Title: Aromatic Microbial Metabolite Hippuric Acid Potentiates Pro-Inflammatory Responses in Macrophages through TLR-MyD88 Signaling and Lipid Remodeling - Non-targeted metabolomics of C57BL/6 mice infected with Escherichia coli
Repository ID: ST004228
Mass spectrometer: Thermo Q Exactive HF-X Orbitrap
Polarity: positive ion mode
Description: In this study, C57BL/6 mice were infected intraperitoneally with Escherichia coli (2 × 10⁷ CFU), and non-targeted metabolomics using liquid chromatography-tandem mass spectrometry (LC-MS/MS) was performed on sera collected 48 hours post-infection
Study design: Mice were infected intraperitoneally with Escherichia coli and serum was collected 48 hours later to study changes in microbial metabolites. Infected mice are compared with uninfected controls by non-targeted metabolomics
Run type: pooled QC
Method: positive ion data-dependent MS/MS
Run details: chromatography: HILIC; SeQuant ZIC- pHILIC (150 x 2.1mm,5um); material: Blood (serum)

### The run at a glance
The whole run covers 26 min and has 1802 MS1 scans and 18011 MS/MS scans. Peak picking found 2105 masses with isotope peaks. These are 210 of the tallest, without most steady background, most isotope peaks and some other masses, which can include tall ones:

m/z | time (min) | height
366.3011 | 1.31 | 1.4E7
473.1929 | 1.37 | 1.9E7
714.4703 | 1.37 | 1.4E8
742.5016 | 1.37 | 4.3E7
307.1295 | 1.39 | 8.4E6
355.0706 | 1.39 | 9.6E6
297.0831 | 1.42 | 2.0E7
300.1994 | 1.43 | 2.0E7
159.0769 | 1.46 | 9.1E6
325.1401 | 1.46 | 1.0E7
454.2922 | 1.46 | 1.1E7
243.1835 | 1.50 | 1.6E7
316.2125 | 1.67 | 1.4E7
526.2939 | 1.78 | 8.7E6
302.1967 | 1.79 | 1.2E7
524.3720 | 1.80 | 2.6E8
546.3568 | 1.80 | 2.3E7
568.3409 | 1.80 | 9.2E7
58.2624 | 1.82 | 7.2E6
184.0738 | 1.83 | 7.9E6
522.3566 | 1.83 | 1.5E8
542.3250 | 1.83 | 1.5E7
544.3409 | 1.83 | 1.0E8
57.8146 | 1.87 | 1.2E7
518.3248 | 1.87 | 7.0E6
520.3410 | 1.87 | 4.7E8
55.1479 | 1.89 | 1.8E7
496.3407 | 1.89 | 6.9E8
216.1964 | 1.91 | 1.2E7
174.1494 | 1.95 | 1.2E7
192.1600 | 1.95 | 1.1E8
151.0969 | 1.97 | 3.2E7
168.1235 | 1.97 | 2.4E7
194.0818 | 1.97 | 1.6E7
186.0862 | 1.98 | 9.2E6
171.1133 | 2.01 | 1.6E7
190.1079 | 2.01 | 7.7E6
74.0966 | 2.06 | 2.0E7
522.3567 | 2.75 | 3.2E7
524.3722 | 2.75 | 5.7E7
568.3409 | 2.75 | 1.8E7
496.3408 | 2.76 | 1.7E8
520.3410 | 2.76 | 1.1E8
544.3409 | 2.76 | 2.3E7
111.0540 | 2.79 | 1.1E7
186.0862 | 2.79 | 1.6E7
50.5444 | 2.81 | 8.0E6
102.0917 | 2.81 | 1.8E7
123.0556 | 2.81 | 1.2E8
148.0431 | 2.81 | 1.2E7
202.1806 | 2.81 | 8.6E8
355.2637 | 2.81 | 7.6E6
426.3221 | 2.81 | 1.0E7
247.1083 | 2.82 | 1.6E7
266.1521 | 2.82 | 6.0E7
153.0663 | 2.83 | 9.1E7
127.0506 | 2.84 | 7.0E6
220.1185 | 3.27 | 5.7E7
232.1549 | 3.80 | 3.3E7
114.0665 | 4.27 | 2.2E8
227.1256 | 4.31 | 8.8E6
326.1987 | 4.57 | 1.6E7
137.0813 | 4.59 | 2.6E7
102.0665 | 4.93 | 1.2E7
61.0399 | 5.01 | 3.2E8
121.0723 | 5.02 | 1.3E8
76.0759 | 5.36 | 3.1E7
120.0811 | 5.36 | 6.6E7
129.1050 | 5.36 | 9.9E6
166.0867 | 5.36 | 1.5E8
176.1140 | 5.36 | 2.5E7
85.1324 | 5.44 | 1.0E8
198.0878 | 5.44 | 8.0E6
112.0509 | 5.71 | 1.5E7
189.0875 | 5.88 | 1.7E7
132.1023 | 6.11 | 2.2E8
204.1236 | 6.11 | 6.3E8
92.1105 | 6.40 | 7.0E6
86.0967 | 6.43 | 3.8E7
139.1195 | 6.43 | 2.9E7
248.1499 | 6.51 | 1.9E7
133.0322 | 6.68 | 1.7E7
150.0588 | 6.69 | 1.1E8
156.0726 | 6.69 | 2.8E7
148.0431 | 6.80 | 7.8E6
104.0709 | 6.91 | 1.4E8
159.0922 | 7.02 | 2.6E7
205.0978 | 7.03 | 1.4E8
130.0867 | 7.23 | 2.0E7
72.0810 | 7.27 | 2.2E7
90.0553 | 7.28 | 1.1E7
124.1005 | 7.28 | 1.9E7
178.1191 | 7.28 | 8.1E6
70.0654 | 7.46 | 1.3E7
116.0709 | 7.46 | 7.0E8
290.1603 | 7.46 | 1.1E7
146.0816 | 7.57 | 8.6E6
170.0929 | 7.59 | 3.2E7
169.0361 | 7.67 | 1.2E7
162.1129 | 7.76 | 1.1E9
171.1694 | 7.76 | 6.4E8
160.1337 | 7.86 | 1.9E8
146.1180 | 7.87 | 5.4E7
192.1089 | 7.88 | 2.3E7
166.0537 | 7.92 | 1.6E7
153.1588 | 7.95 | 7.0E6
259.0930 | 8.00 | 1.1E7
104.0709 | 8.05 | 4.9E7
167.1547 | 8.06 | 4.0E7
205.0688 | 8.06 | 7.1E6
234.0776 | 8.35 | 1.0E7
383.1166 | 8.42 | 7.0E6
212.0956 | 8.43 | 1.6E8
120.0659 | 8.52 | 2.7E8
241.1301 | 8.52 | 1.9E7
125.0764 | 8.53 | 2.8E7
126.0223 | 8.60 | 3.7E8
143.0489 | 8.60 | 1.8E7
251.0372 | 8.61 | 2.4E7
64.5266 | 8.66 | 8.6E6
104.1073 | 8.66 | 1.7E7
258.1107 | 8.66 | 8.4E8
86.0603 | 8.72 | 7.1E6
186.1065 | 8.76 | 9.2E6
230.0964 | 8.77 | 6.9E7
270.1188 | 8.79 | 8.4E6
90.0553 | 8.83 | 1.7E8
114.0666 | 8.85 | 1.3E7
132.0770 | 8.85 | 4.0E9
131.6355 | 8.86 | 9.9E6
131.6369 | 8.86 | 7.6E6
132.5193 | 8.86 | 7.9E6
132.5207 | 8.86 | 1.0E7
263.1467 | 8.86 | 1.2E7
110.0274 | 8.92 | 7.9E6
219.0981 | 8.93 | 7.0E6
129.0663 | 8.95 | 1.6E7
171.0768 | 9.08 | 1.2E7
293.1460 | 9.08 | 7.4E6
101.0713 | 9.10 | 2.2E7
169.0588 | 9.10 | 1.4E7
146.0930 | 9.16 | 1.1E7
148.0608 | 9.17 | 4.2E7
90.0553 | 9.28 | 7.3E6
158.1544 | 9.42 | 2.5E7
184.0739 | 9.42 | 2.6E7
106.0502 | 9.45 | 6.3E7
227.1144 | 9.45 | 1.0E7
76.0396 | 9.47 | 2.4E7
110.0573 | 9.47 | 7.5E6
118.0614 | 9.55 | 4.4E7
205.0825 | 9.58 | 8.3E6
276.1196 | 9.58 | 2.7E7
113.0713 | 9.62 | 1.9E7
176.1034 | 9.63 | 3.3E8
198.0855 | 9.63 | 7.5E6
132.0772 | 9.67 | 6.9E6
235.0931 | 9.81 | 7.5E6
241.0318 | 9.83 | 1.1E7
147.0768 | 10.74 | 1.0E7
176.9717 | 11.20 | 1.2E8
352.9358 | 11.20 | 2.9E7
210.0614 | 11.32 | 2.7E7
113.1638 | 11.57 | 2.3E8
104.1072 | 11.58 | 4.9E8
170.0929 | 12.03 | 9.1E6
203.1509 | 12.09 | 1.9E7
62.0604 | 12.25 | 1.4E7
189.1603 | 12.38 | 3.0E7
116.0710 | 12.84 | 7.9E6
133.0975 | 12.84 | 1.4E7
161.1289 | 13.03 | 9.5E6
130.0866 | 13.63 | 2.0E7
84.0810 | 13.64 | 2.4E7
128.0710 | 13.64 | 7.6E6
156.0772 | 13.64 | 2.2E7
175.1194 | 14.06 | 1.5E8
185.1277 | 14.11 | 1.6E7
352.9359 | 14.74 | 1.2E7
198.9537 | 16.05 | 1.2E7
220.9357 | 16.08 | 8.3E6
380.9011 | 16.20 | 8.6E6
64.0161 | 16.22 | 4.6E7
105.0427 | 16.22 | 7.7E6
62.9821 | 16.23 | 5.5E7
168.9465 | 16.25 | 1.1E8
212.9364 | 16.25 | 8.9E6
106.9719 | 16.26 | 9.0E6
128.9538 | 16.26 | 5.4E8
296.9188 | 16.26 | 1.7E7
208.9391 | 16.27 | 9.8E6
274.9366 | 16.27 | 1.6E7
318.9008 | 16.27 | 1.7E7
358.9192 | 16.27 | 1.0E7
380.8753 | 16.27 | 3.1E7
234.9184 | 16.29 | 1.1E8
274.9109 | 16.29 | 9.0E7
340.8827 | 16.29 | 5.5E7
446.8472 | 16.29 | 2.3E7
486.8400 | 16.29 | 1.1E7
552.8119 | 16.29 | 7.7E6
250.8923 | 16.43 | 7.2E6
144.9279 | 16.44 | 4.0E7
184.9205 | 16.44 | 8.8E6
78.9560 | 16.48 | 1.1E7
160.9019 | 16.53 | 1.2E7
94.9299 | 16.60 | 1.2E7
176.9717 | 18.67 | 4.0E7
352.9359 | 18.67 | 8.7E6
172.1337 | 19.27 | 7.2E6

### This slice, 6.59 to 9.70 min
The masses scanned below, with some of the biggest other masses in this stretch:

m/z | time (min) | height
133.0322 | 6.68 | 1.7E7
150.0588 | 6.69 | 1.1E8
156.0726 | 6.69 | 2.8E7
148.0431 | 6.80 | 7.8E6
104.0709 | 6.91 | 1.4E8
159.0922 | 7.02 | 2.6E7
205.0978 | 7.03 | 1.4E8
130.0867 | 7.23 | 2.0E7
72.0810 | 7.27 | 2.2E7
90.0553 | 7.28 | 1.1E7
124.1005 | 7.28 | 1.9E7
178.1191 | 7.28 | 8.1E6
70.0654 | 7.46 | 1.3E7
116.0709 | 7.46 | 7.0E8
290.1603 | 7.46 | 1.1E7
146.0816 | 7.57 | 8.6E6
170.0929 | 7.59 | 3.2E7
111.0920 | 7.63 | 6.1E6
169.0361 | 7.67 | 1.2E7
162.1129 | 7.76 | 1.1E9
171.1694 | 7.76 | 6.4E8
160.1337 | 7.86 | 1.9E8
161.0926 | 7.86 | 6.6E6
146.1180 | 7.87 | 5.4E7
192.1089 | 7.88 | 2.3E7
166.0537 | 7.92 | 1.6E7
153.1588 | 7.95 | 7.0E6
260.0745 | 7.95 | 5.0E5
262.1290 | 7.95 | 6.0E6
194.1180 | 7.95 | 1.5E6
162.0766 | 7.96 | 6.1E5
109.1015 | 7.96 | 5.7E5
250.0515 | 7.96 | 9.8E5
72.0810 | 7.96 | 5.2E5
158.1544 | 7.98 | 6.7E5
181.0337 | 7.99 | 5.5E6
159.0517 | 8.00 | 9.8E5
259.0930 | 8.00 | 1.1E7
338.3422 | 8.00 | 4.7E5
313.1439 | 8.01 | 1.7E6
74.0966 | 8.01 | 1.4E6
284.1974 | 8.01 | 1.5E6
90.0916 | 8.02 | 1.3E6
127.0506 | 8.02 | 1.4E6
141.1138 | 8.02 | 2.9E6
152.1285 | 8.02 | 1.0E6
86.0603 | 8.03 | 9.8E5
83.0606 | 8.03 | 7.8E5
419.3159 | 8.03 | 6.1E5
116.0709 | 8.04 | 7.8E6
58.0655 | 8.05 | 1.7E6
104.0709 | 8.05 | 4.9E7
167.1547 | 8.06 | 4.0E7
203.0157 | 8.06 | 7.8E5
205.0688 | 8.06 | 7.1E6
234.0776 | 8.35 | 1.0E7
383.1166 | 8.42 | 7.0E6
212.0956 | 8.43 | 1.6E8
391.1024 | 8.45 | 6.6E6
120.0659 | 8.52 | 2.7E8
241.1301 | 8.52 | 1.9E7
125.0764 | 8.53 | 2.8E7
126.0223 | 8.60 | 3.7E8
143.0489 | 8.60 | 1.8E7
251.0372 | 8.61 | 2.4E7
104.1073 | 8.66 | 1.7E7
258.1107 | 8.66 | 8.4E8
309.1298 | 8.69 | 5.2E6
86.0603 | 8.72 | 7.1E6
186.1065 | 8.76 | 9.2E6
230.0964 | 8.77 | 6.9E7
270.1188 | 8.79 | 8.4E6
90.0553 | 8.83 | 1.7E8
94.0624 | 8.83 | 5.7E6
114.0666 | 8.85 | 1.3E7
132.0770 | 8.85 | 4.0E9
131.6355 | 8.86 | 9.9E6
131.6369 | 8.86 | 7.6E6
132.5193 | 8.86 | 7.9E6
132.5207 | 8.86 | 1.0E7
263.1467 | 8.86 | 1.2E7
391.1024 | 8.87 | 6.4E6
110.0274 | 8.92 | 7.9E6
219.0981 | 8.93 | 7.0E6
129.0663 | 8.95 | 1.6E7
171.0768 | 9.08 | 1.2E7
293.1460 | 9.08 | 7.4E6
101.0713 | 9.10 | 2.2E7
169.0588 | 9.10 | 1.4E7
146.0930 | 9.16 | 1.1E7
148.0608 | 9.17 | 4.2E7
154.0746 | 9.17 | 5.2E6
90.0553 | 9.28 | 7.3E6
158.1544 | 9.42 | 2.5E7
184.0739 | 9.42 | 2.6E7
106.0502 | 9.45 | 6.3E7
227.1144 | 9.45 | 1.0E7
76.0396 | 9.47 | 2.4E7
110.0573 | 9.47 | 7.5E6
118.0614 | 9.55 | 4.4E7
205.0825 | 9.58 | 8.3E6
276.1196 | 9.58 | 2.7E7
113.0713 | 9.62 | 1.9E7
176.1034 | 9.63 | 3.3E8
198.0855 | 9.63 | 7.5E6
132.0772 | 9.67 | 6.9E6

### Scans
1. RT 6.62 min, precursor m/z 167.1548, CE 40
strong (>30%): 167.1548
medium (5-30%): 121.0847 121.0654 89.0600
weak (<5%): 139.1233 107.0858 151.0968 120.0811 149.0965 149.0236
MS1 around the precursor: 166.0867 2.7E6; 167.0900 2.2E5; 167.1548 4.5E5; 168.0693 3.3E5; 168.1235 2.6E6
Ion formula C10H19N2+; adduct and structure open. A better scan would help confirm this.

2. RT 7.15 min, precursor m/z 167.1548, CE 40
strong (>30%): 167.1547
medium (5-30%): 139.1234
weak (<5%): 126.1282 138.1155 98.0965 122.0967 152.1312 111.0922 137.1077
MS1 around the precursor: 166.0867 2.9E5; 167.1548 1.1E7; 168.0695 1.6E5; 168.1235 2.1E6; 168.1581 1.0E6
Ion formula C10H19N2+; adduct and structure open. (p = 1.00).
Peaks: 98.0965: C6H12N+ (C4H7N lost); 111.0922: C6H11N2+ (C4H8 lost); 122.0967: C8H12N+ (C2H7N lost); 126.1282: C8H16N+ (C2H3N lost); 137.1077: C8H13N2+ (C2H6 lost); 139.1234: C8H15N2+ (C2H4 lost); 167.1547: C10H19N2+ precursor

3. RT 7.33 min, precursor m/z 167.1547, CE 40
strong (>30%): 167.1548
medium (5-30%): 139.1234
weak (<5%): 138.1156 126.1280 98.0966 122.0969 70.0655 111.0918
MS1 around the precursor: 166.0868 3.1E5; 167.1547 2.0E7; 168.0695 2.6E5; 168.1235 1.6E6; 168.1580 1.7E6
Ion formula C10H19N2+; adduct and structure open. (p = 1.00).
Peaks: 70.0655: C4H8N+ (C6H11N lost); 98.0966: C6H12N+ (C4H7N lost); 111.0918: C6H11N2+ (C4H8 lost); 122.0969: C8H12N+ (C2H7N lost); 126.1280: C8H16N+ (C2H3N lost); 139.1234: C8H15N2+ (C2H4 lost); 167.1548: C10H19N2+ precursor

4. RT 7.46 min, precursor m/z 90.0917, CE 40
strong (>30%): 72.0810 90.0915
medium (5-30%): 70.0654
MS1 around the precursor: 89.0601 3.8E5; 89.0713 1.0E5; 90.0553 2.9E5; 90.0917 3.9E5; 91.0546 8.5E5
Ion formula C4H12NO+; adduct and structure open. (p = 1.00). Class: Organonitrogen compounds. Possibly formed in the source.
Peaks: 72.0810: C4H10N+ (H2O lost); 90.0915: C4H12NO+ precursor

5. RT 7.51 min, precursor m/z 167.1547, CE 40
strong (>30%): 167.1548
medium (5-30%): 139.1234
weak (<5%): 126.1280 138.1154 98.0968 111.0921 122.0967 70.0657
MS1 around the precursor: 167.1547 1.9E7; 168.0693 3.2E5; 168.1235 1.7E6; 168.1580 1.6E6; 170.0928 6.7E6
Ion formula C10H19N2+; adduct and structure open. (p = 1.00).
Peaks: 70.0657: C4H8N+ (C6H11N lost); 98.0968: C6H12N+ (C4H7N lost); 111.0921: C6H11N2+ (C4H8 lost); 122.0967: C8H12N+ (C2H7N lost); 126.1280: C8H16N+ (C2H3N lost); 139.1234: C8H15N2+ (C2H4 lost); 167.1548: C10H19N2+ precursor

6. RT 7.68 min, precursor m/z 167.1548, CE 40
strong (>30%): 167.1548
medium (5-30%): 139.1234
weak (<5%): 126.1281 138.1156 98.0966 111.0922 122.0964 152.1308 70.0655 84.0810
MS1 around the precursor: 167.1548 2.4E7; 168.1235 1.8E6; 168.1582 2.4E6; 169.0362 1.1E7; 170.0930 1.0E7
Ion formula C10H19N2+; adduct and structure open. (p = 1.00).
Peaks: 70.0655: C4H8N+ (C6H11N lost); 84.0810: C5H10N+ (C5H9N lost); 98.0966: C6H12N+ (C4H7N lost); 111.0922: C6H11N2+ (C4H8 lost); 122.0964: C8H12N+ (C2H7N lost); 126.1281: C8H16N+ (C2H3N lost); 139.1234: C8H15N2+ (C2H4 lost); 167.1548: C10H19N2+ precursor

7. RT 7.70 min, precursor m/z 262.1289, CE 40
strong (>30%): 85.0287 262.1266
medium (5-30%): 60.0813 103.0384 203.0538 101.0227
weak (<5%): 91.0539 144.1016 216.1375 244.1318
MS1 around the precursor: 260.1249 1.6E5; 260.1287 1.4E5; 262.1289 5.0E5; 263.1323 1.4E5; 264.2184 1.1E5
C11H19NO6, seen as [M+H]+: CAR 4:1;O2. Class: acylcarnitine.
Peaks: 60.0813: C3H10N+; 85.0287: C4H5O2+; 101.0227: C4H5O3+; 103.0384: C4H7O3+; 144.1016: C7H14NO2+; 262.1266: C11H20NO6+ precursor

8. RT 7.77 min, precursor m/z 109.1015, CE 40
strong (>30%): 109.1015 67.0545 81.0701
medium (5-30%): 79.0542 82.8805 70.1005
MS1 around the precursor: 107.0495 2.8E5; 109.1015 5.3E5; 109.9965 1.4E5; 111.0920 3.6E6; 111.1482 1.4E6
Ion formula C8H13+; adduct and structure open. (p = 1.00).
Peaks: 67.0545: C5H7+ (C3H6 lost); 79.0542: C6H7+ (C2H6 lost); 81.0701: C6H9+ (C2H4 lost); 109.1015: C8H13+ precursor

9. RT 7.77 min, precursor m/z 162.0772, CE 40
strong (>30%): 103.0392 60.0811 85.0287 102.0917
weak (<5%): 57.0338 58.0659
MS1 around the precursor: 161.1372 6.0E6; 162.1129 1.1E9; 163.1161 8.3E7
Ion formula C6H12NO4+; adduct and structure open. (p = 1.00).
Peaks: 60.0811: C3H10N+; 85.0287: C4H5O2+ (C2H7NO2 lost); 103.0392: C4H7O3+ (C2H5NO lost)
Candidates for C6H11NO4 [M+H]+, with the chance of each: 0.05 3-aminoadipic acid, NC(CCC(=O)O)CC(=O)O; 0.04 Aminoadipate, NC(CCCC(=O)O)C(=O)O; 0.04 6-amino-4-hydroxy-6-oxohexanoic acid, NC(=O)CC(O)CCC(=O)O; 0.87 other

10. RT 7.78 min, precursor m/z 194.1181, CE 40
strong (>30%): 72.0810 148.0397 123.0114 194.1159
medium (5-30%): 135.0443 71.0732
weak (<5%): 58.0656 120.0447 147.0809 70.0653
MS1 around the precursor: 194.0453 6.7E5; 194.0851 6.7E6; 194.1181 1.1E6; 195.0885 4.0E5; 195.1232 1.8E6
Fragments with one fitting formula: 72.0810 C4H10N+. No formula scored well. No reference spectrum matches. The spectrum may be mixed.

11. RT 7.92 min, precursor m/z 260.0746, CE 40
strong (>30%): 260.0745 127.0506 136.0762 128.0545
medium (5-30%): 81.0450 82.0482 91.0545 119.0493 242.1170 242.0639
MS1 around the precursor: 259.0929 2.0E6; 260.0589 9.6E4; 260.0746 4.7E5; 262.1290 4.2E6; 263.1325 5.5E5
Mass differences fit H2O to 242.0639. Fragments with one fitting formula: 136.0762 C8H10NO+, 127.0506 C5H7N2O2+, 91.0545 C7H7+, 81.0450 C4H5N2+. No formula scored well. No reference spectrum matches.

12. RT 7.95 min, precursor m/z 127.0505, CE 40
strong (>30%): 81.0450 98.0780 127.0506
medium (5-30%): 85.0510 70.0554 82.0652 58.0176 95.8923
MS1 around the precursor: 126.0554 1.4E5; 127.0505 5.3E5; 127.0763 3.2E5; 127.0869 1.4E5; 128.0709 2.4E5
C5H7N2O2+; most likely C5H6N2O2 as [M+H]+. No structure assigned. (p = 0.90) The spectrum may be mixed.
Peaks: 81.0450: C4H5N2+ (CH2O2 lost); 127.0506: C5H7N2O2+ precursor
Candidates for C5H6N2O2 [M+H]+, with the chance of each: 0.16 1-Imidazoleacetic acid, O=C(O)Cn1ccnc1; 0.12 4-imidazoleacetic acid, O=C(O)Cc1cnc[nH]1; 0.72 other

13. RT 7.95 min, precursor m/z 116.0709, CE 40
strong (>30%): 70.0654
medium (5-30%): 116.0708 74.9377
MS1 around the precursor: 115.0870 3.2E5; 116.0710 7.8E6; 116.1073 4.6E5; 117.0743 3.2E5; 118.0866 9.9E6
Best structure, with high confidence: Proline, O=C(O)C1CCCN1 (C5H9NO2, [M+H]+). (p = 0.90). Class: Carboxylic acids and derivatives. A better scan would help confirm this.
Peaks: 70.0654: C4H8N+ pyrrolinium (proline/pyrrolidine immonium); 116.0708: C5H10NO2+ precursor
Candidates for C5H9NO2 [M+H]+, with the chance of each: 0.90 Proline, O=C(O)C1CCCN1; 0.10 other

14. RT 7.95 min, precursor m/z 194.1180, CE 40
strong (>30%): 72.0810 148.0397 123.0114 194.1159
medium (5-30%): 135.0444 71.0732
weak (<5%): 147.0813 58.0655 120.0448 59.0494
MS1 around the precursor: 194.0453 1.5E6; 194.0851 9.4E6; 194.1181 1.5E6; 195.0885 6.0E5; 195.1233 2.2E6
Fragments with one fitting formula: 72.0810 C4H10N+. No formula scored well. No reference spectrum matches. The spectrum may be mixed.

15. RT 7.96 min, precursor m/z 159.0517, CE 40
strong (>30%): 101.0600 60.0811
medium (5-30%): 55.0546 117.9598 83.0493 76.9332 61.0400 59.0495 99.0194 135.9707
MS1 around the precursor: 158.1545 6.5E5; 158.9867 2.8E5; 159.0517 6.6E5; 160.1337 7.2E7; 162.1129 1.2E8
Best ion formula, uncertain: C4H7N4O3+. This spectrum alone may not be enough to confirm it. Much of the strong signal is not assigned to this ion.

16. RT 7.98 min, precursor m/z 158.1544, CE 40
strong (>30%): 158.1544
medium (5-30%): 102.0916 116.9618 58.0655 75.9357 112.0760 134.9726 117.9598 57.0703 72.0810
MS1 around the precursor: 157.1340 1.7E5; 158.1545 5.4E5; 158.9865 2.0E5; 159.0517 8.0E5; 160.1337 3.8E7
Best ion formula, uncertain: C9H20NO+.

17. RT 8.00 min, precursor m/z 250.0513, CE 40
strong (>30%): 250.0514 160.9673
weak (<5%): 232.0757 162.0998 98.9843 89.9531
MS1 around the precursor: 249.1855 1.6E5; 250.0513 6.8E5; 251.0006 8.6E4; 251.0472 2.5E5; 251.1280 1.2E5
Ion formula C7H17KNO4S+; adduct and structure open. This ion alone may not settle the call. (p = 0.92).
Peaks: 98.9843: C2H4KO2+; 160.9673: C3H6KO3S+ (C4H11NO lost); 250.0514: C7H17KNO4S+ precursor

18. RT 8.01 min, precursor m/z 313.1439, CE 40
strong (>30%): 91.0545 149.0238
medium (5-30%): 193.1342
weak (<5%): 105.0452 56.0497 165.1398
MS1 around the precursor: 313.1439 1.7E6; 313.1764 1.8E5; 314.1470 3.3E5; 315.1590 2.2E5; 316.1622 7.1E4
[M+H]+ of C19H20O4; probably Benzyl butyl phthalate, CCCCOC(=O)c1ccccc1C(=O)OCc1ccccc1 or a near isomer. (p = 0.86). Class: Benzene and substituted derivatives.
Peaks: 91.0545: C7H7+; 149.0238: C8H5O3+

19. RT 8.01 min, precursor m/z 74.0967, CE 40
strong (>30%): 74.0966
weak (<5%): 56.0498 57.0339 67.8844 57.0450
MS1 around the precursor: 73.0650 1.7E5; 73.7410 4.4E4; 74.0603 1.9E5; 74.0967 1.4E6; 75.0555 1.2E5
Ion formula C4H12N+; adduct and structure open.

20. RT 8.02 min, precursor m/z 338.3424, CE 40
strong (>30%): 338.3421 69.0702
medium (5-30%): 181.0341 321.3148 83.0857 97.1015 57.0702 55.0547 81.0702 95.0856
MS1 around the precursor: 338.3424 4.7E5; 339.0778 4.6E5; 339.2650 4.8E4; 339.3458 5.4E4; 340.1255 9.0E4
Tentatively the lipid FA 22:1 amide (C22H43NO, [M+H]+). A better scan would help confirm this. (p = 0.54).
Peaks: 55.0547: C4H7+; 57.0702: C4H9+; 69.0702: C5H9+; 81.0702: C6H9+; 83.0857: C6H11+; 95.0856: C7H11+; 97.1015: C7H13+; 338.3421: C22H44NO+ precursor

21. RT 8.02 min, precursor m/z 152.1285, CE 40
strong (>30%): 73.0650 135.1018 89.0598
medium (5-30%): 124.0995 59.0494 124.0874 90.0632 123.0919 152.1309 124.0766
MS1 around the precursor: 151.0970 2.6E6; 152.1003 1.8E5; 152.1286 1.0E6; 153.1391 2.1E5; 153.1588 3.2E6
[M+NH4]+ of C6H14O3; a weak lead is 2-(2-Ethoxyethoxy)ethanol, CCOCCOCCO or something close to it. (p = 0.52). Class: Organooxygen compounds.
Peaks: 59.0494: C3H7O+; 73.0650: C4H9O+; 89.0598: C4H9O2+; 135.1018: C6H15O3+ (NH3 lost)
Candidates for C6H14O3 [M+NH4]+, with the chance of each: 0.46 2-(2-Ethoxyethoxy)ethanol, CCOCCOCCO; 0.54 other

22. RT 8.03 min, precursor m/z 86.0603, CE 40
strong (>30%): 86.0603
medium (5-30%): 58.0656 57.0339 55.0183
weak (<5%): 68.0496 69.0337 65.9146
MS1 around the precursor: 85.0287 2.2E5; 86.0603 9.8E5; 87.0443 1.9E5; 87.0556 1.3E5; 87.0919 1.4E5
Ion formula C4H8NO+; adduct and structure open. A better scan would help confirm this. (p = 0.98).
Peaks: 55.0183: C3H3O+ (CH5N lost); 57.0339: C3H5O+ (CH3N lost); 58.0656: C3H8N+ (CO lost); 68.0496: C4H6N+ (H2O lost); 69.0337: C4H5O+ (NH3 lost); 86.0603: C4H8NO+ precursor

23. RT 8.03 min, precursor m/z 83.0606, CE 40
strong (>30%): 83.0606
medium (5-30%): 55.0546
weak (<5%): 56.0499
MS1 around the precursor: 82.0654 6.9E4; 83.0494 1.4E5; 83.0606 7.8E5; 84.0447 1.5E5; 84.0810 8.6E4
C4H7N2+; most likely C4H6N2 as [M+H]+. No structure assigned.

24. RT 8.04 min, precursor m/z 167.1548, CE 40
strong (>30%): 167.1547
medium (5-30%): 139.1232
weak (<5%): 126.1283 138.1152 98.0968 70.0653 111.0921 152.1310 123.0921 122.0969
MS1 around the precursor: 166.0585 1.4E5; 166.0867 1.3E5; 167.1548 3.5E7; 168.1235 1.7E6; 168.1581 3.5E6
Ion formula C10H19N2+; adduct and structure open. (p = 1.00).
Peaks: 70.0653: C4H8N+ (C6H11N lost); 98.0968: C6H12N+ (C4H7N lost); 111.0921: C6H11N2+ (C4H8 lost); 122.0969: C8H12N+ (C2H7N lost); 123.0921: C7H11N2+ (C3H8 lost); 126.1283: C8H16N+ (C2H3N lost); 139.1232: C8H15N2+ (C2H4 lost); 167.1547: C10H19N2+ precursor

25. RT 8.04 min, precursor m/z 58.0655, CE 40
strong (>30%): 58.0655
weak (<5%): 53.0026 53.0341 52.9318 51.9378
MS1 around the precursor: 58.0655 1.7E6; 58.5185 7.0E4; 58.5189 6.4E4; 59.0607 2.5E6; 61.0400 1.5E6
Ion formula C3H8N+; adduct and structure open. Possibly formed in the source.

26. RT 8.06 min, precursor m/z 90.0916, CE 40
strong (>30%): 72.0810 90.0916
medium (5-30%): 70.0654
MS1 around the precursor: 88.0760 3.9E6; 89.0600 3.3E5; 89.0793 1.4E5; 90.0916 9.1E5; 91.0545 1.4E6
Ion formula C4H12NO+; adduct and structure open. (p = 1.00). Class: Organonitrogen compounds. Possibly formed in the source.
Peaks: 72.0810: C4H10N+ (H2O lost); 90.0916: C4H12NO+ precursor

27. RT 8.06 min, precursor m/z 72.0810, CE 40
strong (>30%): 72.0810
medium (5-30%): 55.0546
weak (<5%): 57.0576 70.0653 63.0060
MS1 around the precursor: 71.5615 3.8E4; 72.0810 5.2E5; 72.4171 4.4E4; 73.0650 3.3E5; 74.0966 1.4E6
Ion formula C4H10N+; adduct and structure open. Possibly formed in the source. (p = 1.00).
Peaks: 55.0546: C4H7+ (NH3 lost); 72.0810: C4H10N+ precursor

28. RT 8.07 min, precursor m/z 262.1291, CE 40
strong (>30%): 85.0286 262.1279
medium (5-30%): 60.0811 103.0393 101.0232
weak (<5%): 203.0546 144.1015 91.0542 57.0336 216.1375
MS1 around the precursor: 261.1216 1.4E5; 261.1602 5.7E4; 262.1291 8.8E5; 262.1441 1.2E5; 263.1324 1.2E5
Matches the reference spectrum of CAR 4:1;O2: C11H19NO6, ion [M+H]+. Compound class: acylcarnitine.
Peaks: 57.0336: C3H5O+; 60.0811: C3H10N+; 85.0286: C4H5O2+; 101.0232: C4H5O3+; 103.0393: C4H7O3+; 144.1015: C7H14NO2+; 262.1279: C11H20NO6+ precursor

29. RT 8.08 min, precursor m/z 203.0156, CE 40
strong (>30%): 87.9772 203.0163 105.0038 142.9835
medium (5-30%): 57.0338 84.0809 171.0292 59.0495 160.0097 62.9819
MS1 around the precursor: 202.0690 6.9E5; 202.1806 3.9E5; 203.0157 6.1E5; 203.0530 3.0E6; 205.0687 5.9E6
No formula scored well. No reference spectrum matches. The spectrum may be mixed.

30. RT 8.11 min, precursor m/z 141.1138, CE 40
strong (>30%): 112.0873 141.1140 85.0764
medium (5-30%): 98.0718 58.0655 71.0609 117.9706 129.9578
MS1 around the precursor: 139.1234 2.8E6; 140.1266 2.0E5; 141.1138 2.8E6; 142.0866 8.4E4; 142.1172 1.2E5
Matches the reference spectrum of Methenamine. Formula C6H12N4, ion [M+H]+, structure C1N2CN3CN1CN(C2)C3. Class: Organoheterocyclic compounds / Triazinanes.
Peaks: 58.0655: C3H8N+ (C3H5N3 lost); 71.0609: C3H7N2+ (C3H6N2 lost); 85.0764: C4H9N2+ (C2H4N2 lost); 98.0718: C4H8N3+ (C2H5N lost); 112.0873: C5H10N3+ (CH3N lost); 141.1140: C6H13N4+ precursor

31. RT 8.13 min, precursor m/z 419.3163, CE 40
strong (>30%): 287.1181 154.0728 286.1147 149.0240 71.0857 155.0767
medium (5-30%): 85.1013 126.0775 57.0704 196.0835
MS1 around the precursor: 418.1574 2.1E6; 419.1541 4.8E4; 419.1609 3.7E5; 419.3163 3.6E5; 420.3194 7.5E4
Ion formula C26H43O4+; adduct and structure open. A better scan would help confirm this. Much of the strong signal is not assigned to this ion. The spectrum may be mixed.

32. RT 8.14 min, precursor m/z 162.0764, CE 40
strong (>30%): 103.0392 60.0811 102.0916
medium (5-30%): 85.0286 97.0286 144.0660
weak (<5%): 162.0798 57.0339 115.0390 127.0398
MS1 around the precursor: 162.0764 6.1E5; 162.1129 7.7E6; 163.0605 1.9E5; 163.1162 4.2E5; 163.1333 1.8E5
Ion formula C6H12NO4+; adduct and structure open. (p = 1.00).
Peaks: 60.0811: C3H10N+; 85.0286: C4H5O2+ (C2H7NO2 lost); 97.0286: C5H5O2+; 103.0392: C4H7O3+ (C2H5NO lost); 144.0660: C6H10NO3+ (H2O lost)
Candidates for C6H11NO4 [M+H]+, with the chance of each: 0.05 3-aminoadipic acid, NC(CCC(=O)O)CC(=O)O; 0.04 Aminoadipate, NC(CCCC(=O)O)C(=O)O; 0.04 6-amino-4-hydroxy-6-oxohexanoic acid, NC(=O)CC(O)CCC(=O)O; 0.87 other

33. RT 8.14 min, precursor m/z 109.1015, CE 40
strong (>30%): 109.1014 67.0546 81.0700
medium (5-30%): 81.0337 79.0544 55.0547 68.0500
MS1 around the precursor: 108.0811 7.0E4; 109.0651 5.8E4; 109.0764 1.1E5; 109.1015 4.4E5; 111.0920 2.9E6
Ion formula C8H13+; adduct and structure open. (p = 1.00).
Peaks: 55.0547: C4H7+ (C4H6 lost); 67.0546: C5H7+ (C3H6 lost); 79.0544: C6H7+ (C2H6 lost); 81.0700: C6H9+ (C2H4 lost); 109.1014: C8H13+ precursor

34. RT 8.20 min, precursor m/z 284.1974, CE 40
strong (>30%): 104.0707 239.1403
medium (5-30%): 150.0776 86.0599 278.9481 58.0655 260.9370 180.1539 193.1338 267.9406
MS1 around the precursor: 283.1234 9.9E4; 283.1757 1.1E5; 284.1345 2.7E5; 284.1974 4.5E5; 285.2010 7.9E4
Mass differences fit C2H7N to 239.1403, C3H9NO2 to 193.1338. Fragments with one fitting formula: 104.0707 C4H10NO2+, 86.0599 C4H8NO+, 58.0655 C3H8N+. Candidate ion formulas, none certain: C14H26N3O3+ 0.47. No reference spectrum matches.

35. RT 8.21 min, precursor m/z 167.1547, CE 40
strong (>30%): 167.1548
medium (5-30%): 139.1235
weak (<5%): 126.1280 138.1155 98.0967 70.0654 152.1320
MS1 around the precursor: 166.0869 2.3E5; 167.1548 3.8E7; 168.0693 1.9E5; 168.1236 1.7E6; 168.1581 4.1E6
Ion formula C10H19N2+; adduct and structure open. (p = 1.00).
Peaks: 70.0654: C4H8N+ (C6H11N lost); 98.0967: C6H12N+ (C4H7N lost); 126.1280: C8H16N+ (C2H3N lost); 139.1235: C8H15N2+ (C2H4 lost); 167.1548: C10H19N2+ precursor

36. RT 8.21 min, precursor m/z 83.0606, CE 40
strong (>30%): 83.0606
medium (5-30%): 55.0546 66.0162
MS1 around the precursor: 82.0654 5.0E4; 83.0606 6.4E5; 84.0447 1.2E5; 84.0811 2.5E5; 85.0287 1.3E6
Ion formula C4H7N2+; adduct and structure open. A better scan would help confirm this.

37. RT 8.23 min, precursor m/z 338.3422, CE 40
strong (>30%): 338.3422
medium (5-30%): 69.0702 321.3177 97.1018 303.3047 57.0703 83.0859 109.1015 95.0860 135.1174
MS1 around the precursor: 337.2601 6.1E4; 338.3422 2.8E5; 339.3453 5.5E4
Ion formula C22H44NO+; adduct and structure open. (p = 1.00). Class: Fatty Acyls.
Peaks: 57.0703: C4H9+; 69.0702: C5H9+; 83.0859: C6H11+; 95.0860: C7H11+; 97.1018: C7H13+; 109.1015: C8H13+; 135.1174: C10H15+; 303.3047: C22H39+ (H2O + NH3 lost); 338.3422: C22H44NO+ precursor

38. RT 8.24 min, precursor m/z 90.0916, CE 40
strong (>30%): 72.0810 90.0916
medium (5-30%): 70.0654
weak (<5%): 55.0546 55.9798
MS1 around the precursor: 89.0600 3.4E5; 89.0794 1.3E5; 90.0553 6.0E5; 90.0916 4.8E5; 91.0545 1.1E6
Ion formula C4H12NO+; adduct and structure open. (p = 1.00). Class: Organonitrogen compounds. Possibly formed in the source.
Peaks: 72.0810: C4H10N+ (H2O lost); 90.0916: C4H12NO+ precursor

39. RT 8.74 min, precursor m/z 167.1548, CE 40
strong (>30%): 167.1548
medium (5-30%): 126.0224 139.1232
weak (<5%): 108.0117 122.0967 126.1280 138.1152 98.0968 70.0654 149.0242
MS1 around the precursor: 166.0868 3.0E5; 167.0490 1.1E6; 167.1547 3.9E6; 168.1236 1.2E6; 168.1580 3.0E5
Best ion formula, uncertain: C10H19N2+.

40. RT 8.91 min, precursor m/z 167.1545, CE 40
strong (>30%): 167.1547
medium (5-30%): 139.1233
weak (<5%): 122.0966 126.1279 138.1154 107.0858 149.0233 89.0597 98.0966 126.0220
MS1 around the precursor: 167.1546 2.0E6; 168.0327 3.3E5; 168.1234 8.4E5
Ion formula C10H19N2+; adduct and structure open. (p = 0.97).
Peaks: 98.0966: C6H12N+ (C4H7N lost); 107.0858: C8H11+ (C2H8N2 lost); 122.0966: C8H12N+ (C2H7N lost); 126.1279: C8H16N+ (C2H3N lost); 139.1233: C8H15N2+ (C2H4 lost); 167.1547: C10H19N2+ precursor

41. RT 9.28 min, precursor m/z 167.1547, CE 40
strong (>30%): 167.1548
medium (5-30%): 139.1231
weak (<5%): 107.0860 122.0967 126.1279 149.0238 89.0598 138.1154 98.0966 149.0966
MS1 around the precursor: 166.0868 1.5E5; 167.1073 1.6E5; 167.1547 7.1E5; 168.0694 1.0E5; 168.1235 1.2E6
Ion formula C10H19N2+; adduct and structure open. (p = 0.97).
Peaks: 98.0966: C6H12N+ (C4H7N lost); 107.0860: C8H11+ (C2H8N2 lost); 122.0967: C8H12N+ (C2H7N lost); 126.1279: C8H16N+ (C2H3N lost); 139.1231: C8H15N2+ (C2H4 lost); 167.1548: C10H19N2+ precursor

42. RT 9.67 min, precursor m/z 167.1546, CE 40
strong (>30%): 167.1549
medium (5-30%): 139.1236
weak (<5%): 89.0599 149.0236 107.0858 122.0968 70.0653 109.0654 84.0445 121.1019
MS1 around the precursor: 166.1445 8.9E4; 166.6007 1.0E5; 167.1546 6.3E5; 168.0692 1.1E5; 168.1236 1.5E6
Ion formula C10H19N2+; adduct and structure open. (p = 0.97).
Peaks: 70.0653: C4H8N+ (C6H11N lost); 107.0858: C8H11+ (C2H8N2 lost); 121.1019: C9H13+ (CH6N2 lost); 122.0968: C8H12N+ (C2H7N lost); 139.1236: C8H15N2+ (C2H4 lost); 167.1549: C10H19N2+ precursor

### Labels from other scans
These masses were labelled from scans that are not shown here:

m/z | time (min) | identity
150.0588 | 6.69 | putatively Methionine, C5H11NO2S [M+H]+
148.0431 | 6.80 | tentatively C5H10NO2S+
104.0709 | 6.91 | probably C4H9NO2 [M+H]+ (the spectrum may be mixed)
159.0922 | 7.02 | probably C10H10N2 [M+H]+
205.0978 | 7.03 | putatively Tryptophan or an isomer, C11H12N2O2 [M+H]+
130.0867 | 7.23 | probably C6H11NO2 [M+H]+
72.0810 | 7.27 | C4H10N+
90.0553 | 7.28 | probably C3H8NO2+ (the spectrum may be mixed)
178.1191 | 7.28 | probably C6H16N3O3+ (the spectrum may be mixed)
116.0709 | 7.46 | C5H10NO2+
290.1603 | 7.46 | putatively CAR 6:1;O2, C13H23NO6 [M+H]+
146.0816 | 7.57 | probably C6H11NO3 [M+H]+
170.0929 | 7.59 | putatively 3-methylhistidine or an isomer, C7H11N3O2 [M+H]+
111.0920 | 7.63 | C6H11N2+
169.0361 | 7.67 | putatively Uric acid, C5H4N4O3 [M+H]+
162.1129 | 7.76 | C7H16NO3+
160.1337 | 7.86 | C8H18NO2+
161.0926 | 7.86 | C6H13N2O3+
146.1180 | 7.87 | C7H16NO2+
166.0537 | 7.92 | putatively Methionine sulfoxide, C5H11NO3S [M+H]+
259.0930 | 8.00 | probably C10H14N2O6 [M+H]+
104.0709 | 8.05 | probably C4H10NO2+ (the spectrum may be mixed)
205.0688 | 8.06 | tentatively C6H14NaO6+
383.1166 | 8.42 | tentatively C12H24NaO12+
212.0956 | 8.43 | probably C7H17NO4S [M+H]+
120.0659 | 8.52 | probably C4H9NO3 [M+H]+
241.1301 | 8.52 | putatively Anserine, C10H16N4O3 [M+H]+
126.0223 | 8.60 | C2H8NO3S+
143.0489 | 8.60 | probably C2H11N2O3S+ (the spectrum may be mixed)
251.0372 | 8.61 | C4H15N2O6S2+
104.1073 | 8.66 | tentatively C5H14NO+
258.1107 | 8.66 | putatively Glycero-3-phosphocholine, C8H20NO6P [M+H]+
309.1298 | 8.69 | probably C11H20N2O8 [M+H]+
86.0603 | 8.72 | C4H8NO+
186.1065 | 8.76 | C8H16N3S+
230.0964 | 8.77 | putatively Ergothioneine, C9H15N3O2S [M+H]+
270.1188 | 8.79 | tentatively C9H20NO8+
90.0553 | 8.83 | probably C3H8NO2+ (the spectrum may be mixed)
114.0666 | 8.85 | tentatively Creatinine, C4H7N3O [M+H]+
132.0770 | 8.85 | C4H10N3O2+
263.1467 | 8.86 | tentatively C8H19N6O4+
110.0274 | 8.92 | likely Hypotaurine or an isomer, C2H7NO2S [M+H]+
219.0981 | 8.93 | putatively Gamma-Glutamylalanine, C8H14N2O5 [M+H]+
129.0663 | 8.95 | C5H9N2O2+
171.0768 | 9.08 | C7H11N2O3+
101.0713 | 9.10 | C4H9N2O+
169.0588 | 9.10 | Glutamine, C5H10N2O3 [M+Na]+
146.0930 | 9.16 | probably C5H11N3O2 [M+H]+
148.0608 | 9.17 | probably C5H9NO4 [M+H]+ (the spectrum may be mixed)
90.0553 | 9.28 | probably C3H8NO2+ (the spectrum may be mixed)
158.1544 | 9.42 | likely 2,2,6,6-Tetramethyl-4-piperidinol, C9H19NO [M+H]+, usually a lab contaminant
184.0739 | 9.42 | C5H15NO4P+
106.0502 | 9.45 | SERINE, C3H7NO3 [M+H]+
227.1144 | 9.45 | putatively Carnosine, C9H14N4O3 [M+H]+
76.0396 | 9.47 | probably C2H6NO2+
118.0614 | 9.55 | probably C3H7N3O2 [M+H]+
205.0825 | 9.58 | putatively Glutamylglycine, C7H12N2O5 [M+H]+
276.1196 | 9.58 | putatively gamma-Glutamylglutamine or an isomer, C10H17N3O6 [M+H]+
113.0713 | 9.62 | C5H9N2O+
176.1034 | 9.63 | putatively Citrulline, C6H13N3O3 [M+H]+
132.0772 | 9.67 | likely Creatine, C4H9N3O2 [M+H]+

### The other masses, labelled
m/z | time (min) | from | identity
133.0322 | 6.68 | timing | probably [M+H-NH3]+ of the molecule that gives 150.0588 (putatively Methionine)
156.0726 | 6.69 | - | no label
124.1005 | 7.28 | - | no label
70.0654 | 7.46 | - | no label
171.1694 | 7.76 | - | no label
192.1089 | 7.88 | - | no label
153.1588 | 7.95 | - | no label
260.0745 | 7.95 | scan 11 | no label
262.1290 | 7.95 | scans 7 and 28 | putatively CAR 4:1;O2, C11H19NO6 [M+H]+
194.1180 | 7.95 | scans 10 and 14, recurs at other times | no label (perhaps background, or a peak's tail)
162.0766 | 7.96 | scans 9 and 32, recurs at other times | C6H12NO4+ (perhaps background, or a peak's tail)
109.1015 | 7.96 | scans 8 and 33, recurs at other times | C8H13+ (perhaps background, or a peak's tail)
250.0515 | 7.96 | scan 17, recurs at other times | probably C7H17KNO4S+ (perhaps background, or a peak's tail)
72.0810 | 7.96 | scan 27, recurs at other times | C4H10N+ (perhaps background, or a peak's tail)
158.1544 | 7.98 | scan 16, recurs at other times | tentatively C9H20NO+ (perhaps background, or a peak's tail)
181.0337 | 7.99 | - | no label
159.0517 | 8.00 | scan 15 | tentatively C4H7N4O3+ (the spectrum may be mixed)
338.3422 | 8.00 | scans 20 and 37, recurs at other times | tentatively FA 22:1 amide, C22H43NO [M+H]+, usually a lab contaminant (perhaps background, or a peak's tail)
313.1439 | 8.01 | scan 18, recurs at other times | likely Benzyl butyl phthalate or an isomer, C19H20O4 [M+H]+, usually a lab contaminant (perhaps background, or a peak's tail)
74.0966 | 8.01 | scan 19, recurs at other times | probably C4H12N+ (perhaps background, or a peak's tail)
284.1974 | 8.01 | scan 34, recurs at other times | no label (perhaps background, or a peak's tail)
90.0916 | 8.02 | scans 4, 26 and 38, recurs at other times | C4H12NO+ (perhaps background, or a peak's tail)
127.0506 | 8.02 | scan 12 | probably C5H6N2O2 [M+H]+ (the spectrum may be mixed)
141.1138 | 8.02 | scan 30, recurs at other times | putatively Methenamine, C6H12N4 [M+H]+, usually a lab contaminant (perhaps background, or a peak's tail)
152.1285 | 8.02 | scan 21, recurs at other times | tentatively 2-(2-Ethoxyethoxy)ethanol or an isomer, C6H14O3 [M+NH4]+, usually a lab contaminant (perhaps background, or a peak's tail)
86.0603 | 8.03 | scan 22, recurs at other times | probably C4H8NO+ (perhaps background, or a peak's tail)
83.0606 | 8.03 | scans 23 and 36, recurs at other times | probably C4H6N2 [M+H]+ (perhaps background, or a peak's tail)
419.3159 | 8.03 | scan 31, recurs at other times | probably C26H43O4+ (the spectrum may be mixed) (perhaps background, or a peak's tail)
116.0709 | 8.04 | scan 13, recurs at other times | likely Proline, C5H9NO2 [M+H]+ (perhaps background, or a peak's tail)
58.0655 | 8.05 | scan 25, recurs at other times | probably C3H8N+ (perhaps background, or a peak's tail)
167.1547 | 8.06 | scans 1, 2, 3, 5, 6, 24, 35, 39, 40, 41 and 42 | probably C10H19N2+
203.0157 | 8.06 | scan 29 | no label
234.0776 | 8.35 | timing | probably [M+Na]+ of the molecule that gives 212.0956 (C7H17NO4S)
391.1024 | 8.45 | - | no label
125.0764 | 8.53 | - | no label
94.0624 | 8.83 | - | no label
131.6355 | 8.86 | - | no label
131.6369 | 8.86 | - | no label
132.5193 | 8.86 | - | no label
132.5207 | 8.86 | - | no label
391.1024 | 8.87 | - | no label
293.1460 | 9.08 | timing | probably [2M+H]+ of the molecule that gives 169.0588 (Glutamine)
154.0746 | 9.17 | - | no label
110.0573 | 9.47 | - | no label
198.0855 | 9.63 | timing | probably [M+Na]+ of the molecule that gives 176.1034 (putatively Citrulline)

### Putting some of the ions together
- At 6.69 min, 2 masses probably come from one molecule, putatively Methionine (C5H11NO2S): 150.0588 [M+H]+ and 133.0322 [M+H-NH3]+.
- At 8.43 min, 2 masses probably come from one molecule, C7H17NO4S: 212.0956 [M+H]+ and 234.0776 [M+Na]+.
- At 9.10 min, 2 masses probably come from one molecule, Glutamine (C5H10N2O3): 169.0588 [M+Na]+ and 293.1460 [2M+H]+.
- At 9.63 min, 2 masses probably come from one molecule, putatively Citrulline (C6H13N3O3): 176.1034 [M+H]+ and 198.0855 [M+Na]+.